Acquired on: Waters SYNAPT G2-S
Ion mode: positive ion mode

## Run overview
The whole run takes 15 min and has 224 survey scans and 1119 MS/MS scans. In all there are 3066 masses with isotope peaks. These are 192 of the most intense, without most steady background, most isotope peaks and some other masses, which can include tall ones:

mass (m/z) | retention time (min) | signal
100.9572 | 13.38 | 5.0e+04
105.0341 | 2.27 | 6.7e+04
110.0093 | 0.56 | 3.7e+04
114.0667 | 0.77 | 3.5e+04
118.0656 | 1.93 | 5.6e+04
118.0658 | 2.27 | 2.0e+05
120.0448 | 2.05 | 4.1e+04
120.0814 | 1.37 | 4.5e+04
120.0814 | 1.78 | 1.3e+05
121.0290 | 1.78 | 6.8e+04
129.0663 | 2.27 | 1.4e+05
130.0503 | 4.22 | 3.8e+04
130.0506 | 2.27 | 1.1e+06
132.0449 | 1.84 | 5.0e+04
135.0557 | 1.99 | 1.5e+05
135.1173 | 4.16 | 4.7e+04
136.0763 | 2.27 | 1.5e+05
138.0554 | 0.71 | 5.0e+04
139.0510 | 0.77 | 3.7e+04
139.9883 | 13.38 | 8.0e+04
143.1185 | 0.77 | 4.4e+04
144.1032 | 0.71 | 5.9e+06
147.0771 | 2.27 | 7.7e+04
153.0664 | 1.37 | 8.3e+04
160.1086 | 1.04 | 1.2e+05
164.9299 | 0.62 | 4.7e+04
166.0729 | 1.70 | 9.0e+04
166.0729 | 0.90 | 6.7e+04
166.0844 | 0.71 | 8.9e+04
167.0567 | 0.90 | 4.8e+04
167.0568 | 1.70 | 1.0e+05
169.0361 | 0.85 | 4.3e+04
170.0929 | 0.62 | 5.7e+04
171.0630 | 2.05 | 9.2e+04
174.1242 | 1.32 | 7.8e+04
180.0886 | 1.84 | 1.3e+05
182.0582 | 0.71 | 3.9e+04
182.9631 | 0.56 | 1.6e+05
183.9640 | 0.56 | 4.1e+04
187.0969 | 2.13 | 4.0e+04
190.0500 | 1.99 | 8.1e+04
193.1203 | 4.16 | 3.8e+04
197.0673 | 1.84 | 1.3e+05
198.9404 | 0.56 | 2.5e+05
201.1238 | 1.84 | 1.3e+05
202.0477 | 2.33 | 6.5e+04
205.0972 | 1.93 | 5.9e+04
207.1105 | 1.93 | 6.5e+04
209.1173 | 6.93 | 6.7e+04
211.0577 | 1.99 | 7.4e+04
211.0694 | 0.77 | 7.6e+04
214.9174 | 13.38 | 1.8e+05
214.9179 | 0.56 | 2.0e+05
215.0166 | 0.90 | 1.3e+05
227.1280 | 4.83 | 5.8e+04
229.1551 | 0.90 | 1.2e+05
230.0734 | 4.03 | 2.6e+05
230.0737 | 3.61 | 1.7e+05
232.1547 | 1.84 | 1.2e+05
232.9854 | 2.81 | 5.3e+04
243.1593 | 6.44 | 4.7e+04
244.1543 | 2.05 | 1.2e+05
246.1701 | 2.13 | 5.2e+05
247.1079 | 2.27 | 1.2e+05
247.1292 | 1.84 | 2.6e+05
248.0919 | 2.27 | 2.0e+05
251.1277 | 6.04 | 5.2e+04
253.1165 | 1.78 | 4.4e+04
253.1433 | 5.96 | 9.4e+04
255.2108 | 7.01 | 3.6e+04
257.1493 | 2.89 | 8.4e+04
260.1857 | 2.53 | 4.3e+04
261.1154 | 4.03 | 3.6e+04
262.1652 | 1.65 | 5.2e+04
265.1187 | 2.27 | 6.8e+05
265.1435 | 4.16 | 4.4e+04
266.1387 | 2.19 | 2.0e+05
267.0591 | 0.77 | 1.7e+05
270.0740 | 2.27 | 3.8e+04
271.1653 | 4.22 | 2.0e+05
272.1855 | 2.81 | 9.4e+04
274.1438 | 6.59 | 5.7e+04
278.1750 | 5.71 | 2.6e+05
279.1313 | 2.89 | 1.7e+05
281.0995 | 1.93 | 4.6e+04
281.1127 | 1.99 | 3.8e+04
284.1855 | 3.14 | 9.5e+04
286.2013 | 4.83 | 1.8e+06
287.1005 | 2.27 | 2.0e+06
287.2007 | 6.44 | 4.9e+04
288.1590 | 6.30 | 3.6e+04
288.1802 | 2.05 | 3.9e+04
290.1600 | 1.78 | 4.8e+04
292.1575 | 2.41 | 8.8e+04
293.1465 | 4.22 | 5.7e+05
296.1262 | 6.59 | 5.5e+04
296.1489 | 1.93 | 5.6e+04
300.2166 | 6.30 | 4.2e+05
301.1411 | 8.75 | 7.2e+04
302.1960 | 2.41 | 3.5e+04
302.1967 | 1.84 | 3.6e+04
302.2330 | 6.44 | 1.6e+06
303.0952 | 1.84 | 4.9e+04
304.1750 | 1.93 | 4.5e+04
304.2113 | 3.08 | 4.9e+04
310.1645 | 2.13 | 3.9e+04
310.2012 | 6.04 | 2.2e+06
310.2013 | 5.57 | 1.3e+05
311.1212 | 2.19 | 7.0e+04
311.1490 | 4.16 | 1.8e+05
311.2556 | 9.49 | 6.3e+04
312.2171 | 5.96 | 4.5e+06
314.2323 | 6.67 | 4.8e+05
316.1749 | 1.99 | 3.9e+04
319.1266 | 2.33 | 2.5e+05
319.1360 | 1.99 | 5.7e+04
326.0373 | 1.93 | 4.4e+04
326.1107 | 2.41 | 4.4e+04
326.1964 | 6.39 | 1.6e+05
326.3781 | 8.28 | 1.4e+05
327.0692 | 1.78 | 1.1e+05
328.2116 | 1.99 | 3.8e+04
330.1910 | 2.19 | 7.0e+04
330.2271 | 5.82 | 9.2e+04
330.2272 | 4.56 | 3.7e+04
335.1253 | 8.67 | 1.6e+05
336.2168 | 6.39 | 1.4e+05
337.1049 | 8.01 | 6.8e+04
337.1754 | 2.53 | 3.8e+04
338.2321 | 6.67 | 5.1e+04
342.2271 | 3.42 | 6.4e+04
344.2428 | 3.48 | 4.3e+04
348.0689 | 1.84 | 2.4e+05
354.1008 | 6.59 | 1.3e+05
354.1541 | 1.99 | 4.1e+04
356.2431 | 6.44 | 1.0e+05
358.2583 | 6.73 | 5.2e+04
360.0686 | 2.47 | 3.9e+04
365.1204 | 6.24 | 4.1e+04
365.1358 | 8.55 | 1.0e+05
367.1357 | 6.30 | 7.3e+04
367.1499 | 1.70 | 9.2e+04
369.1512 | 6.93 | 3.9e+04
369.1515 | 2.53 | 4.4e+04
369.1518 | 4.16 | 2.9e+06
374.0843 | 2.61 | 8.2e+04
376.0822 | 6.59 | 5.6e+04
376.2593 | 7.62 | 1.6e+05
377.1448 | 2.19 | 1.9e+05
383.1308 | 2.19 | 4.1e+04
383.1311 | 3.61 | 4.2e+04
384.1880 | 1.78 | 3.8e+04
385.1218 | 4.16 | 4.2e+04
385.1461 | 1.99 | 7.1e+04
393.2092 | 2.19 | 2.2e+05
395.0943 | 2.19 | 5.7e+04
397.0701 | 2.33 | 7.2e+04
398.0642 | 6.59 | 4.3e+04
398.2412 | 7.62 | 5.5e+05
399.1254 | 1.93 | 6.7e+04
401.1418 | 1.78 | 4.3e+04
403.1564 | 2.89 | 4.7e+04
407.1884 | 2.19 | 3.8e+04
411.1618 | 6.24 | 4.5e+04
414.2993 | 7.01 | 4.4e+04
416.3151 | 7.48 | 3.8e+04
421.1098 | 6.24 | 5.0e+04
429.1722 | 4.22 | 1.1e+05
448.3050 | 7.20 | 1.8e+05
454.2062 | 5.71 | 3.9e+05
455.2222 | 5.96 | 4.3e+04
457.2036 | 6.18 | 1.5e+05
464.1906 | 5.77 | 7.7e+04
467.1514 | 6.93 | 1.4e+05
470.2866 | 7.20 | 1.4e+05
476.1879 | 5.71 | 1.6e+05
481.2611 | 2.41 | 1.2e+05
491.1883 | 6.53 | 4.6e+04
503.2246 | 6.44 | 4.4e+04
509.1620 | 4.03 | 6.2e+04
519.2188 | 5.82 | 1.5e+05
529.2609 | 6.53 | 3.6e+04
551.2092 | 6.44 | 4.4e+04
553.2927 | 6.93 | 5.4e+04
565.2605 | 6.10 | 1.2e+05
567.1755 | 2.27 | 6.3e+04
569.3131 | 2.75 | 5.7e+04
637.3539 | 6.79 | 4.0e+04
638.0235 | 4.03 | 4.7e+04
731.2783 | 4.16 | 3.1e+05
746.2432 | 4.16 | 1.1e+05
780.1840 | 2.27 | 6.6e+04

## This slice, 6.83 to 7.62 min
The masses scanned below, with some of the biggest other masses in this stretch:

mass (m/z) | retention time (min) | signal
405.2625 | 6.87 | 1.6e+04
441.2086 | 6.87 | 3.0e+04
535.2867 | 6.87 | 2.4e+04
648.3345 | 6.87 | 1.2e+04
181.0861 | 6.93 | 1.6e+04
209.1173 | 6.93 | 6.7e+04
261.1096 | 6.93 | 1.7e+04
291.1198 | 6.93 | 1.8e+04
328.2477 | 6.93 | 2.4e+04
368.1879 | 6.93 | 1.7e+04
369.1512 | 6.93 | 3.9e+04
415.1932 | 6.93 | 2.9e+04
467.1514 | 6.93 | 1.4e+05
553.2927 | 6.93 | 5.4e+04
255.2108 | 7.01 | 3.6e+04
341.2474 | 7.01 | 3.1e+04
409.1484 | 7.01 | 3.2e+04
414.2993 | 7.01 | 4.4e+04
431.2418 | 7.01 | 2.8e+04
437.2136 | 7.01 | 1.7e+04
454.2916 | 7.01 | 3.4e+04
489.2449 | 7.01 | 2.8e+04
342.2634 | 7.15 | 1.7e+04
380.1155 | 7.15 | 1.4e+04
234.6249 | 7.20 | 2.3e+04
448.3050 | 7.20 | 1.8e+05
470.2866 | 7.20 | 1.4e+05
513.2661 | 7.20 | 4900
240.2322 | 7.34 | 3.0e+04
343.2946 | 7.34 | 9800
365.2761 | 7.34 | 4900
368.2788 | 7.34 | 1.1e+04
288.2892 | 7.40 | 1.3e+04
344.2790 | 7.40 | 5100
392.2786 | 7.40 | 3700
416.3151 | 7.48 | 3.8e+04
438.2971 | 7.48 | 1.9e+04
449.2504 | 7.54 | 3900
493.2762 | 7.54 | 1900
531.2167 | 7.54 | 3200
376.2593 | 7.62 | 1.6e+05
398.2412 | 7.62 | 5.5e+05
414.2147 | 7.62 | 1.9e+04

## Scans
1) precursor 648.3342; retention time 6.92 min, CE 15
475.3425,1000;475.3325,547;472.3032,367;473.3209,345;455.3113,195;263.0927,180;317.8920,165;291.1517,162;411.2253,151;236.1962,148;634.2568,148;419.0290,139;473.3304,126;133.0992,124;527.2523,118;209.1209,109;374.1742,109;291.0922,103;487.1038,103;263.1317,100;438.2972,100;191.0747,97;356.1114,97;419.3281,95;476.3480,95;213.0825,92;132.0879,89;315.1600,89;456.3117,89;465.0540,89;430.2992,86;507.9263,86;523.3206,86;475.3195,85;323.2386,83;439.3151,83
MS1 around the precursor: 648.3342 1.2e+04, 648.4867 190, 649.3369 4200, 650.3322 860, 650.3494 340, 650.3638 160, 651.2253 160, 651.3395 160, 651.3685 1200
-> Ion C32H51NNaO11+, likely [M+Na]+ of C32H51NO11; structure open. A better scan would help confirm this.
Possible structures for C32H51NO11 [M+Na]+ (probability): CC(CCC(=O)NCC(=O)O)C1CCC2C3CCC4CC(OC5OC(C(=O)O)C(O)C(O)C5O)CCC4(C)C3CC(O)C12C (in silico) 7%; Glycochenodeoxycholic acid 3-glucuronide, CC(CCC(=O)NCC(=O)O)C1CCC2C3C(O)CC4CC(OC5OC(C(=O)O)C(O)C(O)C5O)CCC4(C)C3CCC12C 5%; not listed 88%
Assigned peaks: 263.0927: C14H15O5+; 291.0922: C8H19O11+; 315.1600: C19H23O4+; 323.2386: C23H31O+; 430.2992: C26H40NO4+; 455.3113: C27H44NaO4+; 472.3032: C26H43NNaO5+; 473.3209: C27H46NaO5+; 473.3304: C29H45O5+; 475.3195: C30H44NaO3+; 523.3206: C27H48NaO8+

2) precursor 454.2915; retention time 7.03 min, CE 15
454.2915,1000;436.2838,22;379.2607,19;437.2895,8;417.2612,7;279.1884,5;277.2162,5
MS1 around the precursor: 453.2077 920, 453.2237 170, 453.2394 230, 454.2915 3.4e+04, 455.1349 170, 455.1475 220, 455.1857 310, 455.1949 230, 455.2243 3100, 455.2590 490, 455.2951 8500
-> Ion formula C26H41NNaO4+; adduct and structure open. Another ion of the same compound would help confirm this.
Assigned peaks: 379.2607: C24H36NaO2+ (loss of C2H5NO2); 436.2838: C26H39NNaO3+ (loss of H2O); 454.2915: precursor

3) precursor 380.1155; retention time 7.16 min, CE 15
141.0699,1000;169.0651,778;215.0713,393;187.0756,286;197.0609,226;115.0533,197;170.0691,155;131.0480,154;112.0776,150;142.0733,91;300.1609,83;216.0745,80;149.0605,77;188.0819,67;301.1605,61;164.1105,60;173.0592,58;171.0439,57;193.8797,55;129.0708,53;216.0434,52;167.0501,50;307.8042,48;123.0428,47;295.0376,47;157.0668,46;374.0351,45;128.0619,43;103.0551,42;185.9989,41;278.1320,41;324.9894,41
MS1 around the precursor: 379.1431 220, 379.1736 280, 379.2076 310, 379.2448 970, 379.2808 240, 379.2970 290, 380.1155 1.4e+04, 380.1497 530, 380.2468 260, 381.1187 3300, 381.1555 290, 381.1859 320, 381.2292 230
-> Ion formula C18H22NO6S+; adduct and structure open.
Assigned peaks: 103.0551: C8H7+; 115.0533: C9H7+; 123.0428: C7H7O2+; 129.0708: C10H9+; 131.0480: C9H7O+; 141.0699: C11H9+; 149.0605: C9H9O2+; 167.0501: C12H7O+; 169.0651: C12H9O+; 171.0439: C11H7O2+; 173.0592: C11H9O2+; 187.0756: C12H11O2+; 197.0609: C13H9O2+; 215.0713: C13H11O3+; 300.1609: C18H22NO3+ (loss of SO3)

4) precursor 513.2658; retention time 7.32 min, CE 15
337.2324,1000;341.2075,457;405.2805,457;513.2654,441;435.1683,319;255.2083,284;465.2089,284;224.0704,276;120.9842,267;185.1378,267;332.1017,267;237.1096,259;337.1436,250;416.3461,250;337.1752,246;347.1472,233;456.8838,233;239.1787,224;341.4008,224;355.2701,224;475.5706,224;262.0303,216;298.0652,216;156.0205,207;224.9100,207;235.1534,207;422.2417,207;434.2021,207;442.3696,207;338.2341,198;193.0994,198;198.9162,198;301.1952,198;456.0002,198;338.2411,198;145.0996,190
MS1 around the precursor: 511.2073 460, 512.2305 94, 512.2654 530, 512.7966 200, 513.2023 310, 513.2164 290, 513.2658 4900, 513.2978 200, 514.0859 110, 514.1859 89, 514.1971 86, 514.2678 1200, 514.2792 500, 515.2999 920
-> Best ion formula, uncertain: C24H42NaO10+. A better scan would help confirm this.

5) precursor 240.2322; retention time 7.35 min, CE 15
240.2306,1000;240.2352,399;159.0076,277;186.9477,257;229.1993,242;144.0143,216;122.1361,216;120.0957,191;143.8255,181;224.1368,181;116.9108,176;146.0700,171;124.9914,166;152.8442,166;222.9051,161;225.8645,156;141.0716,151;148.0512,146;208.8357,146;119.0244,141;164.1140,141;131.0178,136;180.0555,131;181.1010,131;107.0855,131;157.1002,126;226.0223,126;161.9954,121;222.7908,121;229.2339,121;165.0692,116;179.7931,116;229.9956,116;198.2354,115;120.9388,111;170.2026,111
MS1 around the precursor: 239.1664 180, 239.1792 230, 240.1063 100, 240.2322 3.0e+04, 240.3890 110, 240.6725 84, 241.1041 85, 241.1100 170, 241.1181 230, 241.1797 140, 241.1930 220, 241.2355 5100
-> Ion formula C15H30NO+; adduct and structure open. A better scan would help confirm this. Much of the strong signal is not assigned to this ion.

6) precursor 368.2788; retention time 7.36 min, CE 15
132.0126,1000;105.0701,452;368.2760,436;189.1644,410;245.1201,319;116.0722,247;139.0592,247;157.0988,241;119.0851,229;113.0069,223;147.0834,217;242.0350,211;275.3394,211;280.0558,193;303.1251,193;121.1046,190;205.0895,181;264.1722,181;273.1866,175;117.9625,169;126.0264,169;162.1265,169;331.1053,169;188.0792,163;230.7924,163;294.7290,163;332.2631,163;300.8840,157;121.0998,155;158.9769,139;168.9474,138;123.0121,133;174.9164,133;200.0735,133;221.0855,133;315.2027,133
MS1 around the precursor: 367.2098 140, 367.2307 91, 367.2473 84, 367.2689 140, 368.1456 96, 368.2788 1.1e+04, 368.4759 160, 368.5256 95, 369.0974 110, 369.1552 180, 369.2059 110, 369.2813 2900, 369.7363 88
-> Best ion formula, uncertain: C21H38NO4+. Much of the strong signal is not assigned to this ion.

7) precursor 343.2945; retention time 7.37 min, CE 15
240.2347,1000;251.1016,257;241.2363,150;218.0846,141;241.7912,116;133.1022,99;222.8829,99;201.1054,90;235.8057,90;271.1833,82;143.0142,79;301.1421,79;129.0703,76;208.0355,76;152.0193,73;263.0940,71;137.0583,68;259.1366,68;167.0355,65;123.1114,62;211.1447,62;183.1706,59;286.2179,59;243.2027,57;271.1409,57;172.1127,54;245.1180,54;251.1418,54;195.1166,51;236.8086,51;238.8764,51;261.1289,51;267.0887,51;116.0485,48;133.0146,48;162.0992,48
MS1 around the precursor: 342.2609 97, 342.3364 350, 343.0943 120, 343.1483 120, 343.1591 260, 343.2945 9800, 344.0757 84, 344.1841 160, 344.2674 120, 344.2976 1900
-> Best ion formula, uncertain: C19H39N2O3+. Much of the strong signal is not assigned to this ion.

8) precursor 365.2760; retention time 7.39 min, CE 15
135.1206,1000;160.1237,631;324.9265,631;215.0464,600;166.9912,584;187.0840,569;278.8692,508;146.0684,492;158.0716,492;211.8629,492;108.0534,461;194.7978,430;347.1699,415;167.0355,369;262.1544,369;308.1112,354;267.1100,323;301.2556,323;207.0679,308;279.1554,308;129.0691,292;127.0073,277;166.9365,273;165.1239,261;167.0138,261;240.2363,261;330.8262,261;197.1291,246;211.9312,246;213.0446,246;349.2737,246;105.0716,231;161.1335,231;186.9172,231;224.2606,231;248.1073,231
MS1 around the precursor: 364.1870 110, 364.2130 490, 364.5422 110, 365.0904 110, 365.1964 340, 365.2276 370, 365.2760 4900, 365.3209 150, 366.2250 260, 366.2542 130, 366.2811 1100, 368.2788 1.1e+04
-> Best ion formula, uncertain: C19H38N2NaO3+. Another ion of the same compound would help confirm this. Much of the strong signal is not assigned to this ion.

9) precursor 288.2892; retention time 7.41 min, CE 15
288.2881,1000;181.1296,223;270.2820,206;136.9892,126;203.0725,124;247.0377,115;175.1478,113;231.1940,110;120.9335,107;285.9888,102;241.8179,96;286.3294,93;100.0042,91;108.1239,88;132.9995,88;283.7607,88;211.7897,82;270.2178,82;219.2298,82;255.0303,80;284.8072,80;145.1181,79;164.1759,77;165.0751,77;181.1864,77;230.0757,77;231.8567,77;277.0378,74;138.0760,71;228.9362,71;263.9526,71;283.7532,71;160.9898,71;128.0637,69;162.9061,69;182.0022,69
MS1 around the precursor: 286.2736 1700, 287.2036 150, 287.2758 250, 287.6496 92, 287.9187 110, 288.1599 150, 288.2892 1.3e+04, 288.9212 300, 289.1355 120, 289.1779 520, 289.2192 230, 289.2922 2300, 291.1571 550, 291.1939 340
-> Best ion formula, uncertain: C17H38NO2+. A better scan would help confirm this.

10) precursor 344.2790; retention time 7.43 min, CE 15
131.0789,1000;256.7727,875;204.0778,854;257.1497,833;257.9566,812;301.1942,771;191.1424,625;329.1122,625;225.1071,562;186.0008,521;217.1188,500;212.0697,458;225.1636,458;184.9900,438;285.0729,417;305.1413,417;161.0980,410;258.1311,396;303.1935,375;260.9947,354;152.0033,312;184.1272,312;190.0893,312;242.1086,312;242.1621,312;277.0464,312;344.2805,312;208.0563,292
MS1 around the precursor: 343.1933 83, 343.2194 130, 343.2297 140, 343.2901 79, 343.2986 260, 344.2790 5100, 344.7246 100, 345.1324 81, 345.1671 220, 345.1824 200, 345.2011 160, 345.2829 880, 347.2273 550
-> Best ion formula, uncertain: C19H38NO4+. A better scan would help confirm this. Much of the strong signal is not assigned to this ion.

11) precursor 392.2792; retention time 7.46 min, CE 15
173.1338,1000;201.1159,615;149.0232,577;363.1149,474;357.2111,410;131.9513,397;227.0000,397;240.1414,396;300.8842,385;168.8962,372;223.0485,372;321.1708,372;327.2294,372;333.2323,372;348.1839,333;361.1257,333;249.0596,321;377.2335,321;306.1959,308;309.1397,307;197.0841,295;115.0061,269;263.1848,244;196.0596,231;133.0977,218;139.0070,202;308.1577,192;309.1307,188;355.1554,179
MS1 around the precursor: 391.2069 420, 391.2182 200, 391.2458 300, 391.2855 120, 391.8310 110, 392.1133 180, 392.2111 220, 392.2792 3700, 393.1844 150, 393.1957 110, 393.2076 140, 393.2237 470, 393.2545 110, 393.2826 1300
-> Best ion formula, uncertain: C23H38NO4+. Much of the strong signal is not assigned to this ion.

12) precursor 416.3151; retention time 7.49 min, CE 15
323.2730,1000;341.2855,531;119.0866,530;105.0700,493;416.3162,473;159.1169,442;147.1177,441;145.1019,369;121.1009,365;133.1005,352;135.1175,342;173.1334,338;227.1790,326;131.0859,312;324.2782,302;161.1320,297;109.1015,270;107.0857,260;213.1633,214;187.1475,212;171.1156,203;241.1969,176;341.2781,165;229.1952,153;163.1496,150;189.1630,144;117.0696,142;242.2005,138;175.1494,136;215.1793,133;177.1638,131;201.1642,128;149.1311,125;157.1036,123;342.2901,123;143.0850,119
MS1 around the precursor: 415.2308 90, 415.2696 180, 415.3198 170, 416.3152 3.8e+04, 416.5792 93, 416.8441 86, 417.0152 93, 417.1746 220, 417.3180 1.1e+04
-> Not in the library, but it fragments like a known compound (CC12CCC(O)CC1=CCC1C2CCC2(C)C(NCC(=O)O)CCC12) offset by +68.0626 = +C5H8. Likely C26H41NO3, observed as [M+H]+. Treat the relationship as a lead only.
Assigned peaks: 105.0700: C8H9+; 107.0857: C8H11+; 109.1015: C8H13+; 117.0696: C9H9+; 119.0866: C9H11+; 121.1009: C9H13+; 131.0859: C10H11+; 133.1005: C10H13+; 135.1175: C10H15+; 143.0850: C11H11+; 145.1019: C11H13+; 147.1177: C11H15+; 159.1169: C12H15+; 161.1320: C12H17+; 163.1496: C12H19+; 171.1156: C13H15+; 173.1334: C13H17+; 175.1494: C13H19+; 177.1638: C13H21+; 187.1475: C14H19+; 189.1630: C14H21+; 201.1642: C15H21+; 213.1633: C16H21+; 215.1793: C16H23+; 227.1790: C17H23+; 229.1952: C17H25+; 241.1969: C18H25+; 323.2730: C24H35+ (loss of C2H7NO3); 416.3162: precursor

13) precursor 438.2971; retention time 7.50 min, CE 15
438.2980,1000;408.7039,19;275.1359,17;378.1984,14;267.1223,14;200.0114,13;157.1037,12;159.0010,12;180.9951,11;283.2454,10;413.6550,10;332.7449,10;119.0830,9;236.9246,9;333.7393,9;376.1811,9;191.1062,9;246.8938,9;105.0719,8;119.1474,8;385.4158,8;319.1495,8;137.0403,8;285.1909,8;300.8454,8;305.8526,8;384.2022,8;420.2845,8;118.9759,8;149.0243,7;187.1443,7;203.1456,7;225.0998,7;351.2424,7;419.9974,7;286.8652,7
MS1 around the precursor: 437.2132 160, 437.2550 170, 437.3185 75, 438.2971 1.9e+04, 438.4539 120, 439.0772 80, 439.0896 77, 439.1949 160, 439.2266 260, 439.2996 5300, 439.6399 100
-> Comes out with scan 12, and together they fit one molecule, C26H41NO3, as [M+H]+ there and [M+Na]+ here. The ion is then C26H41NNaO3+.

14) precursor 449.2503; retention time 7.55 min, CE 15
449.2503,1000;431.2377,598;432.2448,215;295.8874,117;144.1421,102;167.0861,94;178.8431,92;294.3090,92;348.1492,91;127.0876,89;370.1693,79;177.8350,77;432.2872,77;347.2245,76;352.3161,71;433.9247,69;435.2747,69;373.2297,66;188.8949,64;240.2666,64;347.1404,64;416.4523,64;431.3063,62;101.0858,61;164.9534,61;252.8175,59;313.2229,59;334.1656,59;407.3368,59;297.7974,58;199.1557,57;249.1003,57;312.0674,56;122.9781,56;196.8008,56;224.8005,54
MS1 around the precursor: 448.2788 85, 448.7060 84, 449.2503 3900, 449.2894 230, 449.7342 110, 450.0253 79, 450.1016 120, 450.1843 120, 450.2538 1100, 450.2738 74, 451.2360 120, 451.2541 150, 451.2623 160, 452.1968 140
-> Mass differences fit H2O to 431.2377. Low-mass fragments fit 127.0876 C6H11N2O+.

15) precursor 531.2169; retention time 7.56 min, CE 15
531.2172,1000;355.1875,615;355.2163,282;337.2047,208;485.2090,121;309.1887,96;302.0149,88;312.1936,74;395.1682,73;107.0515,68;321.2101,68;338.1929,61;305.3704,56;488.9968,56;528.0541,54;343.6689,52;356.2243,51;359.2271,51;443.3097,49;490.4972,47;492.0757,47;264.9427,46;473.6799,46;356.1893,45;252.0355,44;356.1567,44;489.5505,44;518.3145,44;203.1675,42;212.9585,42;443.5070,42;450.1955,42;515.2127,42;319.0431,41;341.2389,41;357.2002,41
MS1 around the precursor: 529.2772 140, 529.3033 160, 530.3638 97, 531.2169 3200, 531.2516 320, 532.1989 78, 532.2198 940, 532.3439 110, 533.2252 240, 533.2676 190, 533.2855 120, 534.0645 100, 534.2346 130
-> Ion C26H36NaO10+, likely [M+Na]+ of C26H36O10; structure open. A better scan would help confirm this.
Assigned peaks: 309.1887: C14H29O7+; 355.1875: C20H28NaO4+; 531.2172: precursor

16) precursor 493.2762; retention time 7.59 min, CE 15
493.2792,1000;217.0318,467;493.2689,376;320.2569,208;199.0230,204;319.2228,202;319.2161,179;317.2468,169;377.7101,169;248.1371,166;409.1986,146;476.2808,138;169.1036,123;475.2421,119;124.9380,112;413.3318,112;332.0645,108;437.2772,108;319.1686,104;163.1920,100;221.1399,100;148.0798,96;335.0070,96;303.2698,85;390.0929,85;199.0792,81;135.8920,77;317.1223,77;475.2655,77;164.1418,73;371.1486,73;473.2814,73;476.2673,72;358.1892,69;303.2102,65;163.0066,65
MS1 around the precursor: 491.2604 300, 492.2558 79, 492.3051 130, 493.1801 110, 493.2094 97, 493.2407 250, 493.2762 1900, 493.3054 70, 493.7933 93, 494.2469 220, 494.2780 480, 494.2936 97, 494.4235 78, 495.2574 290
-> Best ion formula, uncertain: C25H42NaO8+.

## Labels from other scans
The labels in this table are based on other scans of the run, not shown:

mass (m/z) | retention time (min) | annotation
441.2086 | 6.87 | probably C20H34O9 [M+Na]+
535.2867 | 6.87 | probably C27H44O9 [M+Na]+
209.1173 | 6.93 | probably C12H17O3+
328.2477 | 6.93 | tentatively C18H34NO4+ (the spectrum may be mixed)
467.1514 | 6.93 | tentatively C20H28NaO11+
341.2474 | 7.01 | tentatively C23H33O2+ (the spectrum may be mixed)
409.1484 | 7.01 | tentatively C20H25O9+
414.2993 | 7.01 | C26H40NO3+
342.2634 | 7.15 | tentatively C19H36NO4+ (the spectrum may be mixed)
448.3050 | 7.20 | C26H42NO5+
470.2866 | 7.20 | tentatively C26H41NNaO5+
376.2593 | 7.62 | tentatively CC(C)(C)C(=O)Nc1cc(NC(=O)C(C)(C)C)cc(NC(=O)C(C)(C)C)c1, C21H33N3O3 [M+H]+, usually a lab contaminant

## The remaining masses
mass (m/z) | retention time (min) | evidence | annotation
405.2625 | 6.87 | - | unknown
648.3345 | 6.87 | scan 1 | probably C32H51NO11 [M+Na]+
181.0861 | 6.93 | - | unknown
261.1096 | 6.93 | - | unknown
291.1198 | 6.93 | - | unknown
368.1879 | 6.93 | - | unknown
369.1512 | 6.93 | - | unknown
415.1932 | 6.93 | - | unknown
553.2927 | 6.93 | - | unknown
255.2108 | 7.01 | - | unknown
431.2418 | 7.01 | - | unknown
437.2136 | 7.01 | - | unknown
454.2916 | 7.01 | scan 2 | probably C26H41NNaO4+
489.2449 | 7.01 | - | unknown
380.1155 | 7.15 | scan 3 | C18H22NO6S+
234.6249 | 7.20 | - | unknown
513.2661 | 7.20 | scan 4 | tentatively C24H42NaO10+
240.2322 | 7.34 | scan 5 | probably C15H30NO+ (the spectrum may be mixed)
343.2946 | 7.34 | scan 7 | tentatively C19H39N2O3+ (the spectrum may be mixed)
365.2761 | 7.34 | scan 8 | tentatively C19H38N2NaO3+ (the spectrum may be mixed)
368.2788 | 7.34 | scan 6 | tentatively C21H38NO4+ (the spectrum may be mixed)
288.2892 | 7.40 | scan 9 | tentatively C17H38NO2+
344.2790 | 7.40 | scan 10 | tentatively C19H38NO4+ (the spectrum may be mixed)
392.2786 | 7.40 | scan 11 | tentatively C23H38NO4+ (the spectrum may be mixed)
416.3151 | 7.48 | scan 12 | probably C26H41NO3 [M+H]+
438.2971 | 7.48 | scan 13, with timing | probably [M+Na]+ of the molecule that gives 416.3151 (C26H41NO3)
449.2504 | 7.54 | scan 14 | unknown
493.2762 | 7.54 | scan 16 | tentatively C25H42NaO8+
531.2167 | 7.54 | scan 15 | probably C26H36O10 [M+Na]+
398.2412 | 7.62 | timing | probably [M+Na]+ of the molecule that gives 376.2593 (C21H33N3O3), usually a lab contaminant
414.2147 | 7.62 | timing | probably [M+K]+ of the molecule that gives 376.2593 (C21H33N3O3), usually a lab contaminant

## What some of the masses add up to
- At 7.48 min, 2 masses probably come from one molecule, C26H41NO3: 416.3151 [M+H]+ and 438.2971 [M+Na]+.
- At 7.62 min, 3 masses probably come from one molecule, tentatively CC(C)(C)C(=O)Nc1cc(NC(=O)C(C)(C)C)cc(NC(=O)C(C)(C)C)c1 (C21H33N3O3), usually a lab contaminant: 376.2593 [M+H]+, 398.2412 [M+Na]+ and 414.2147 [M+K]+.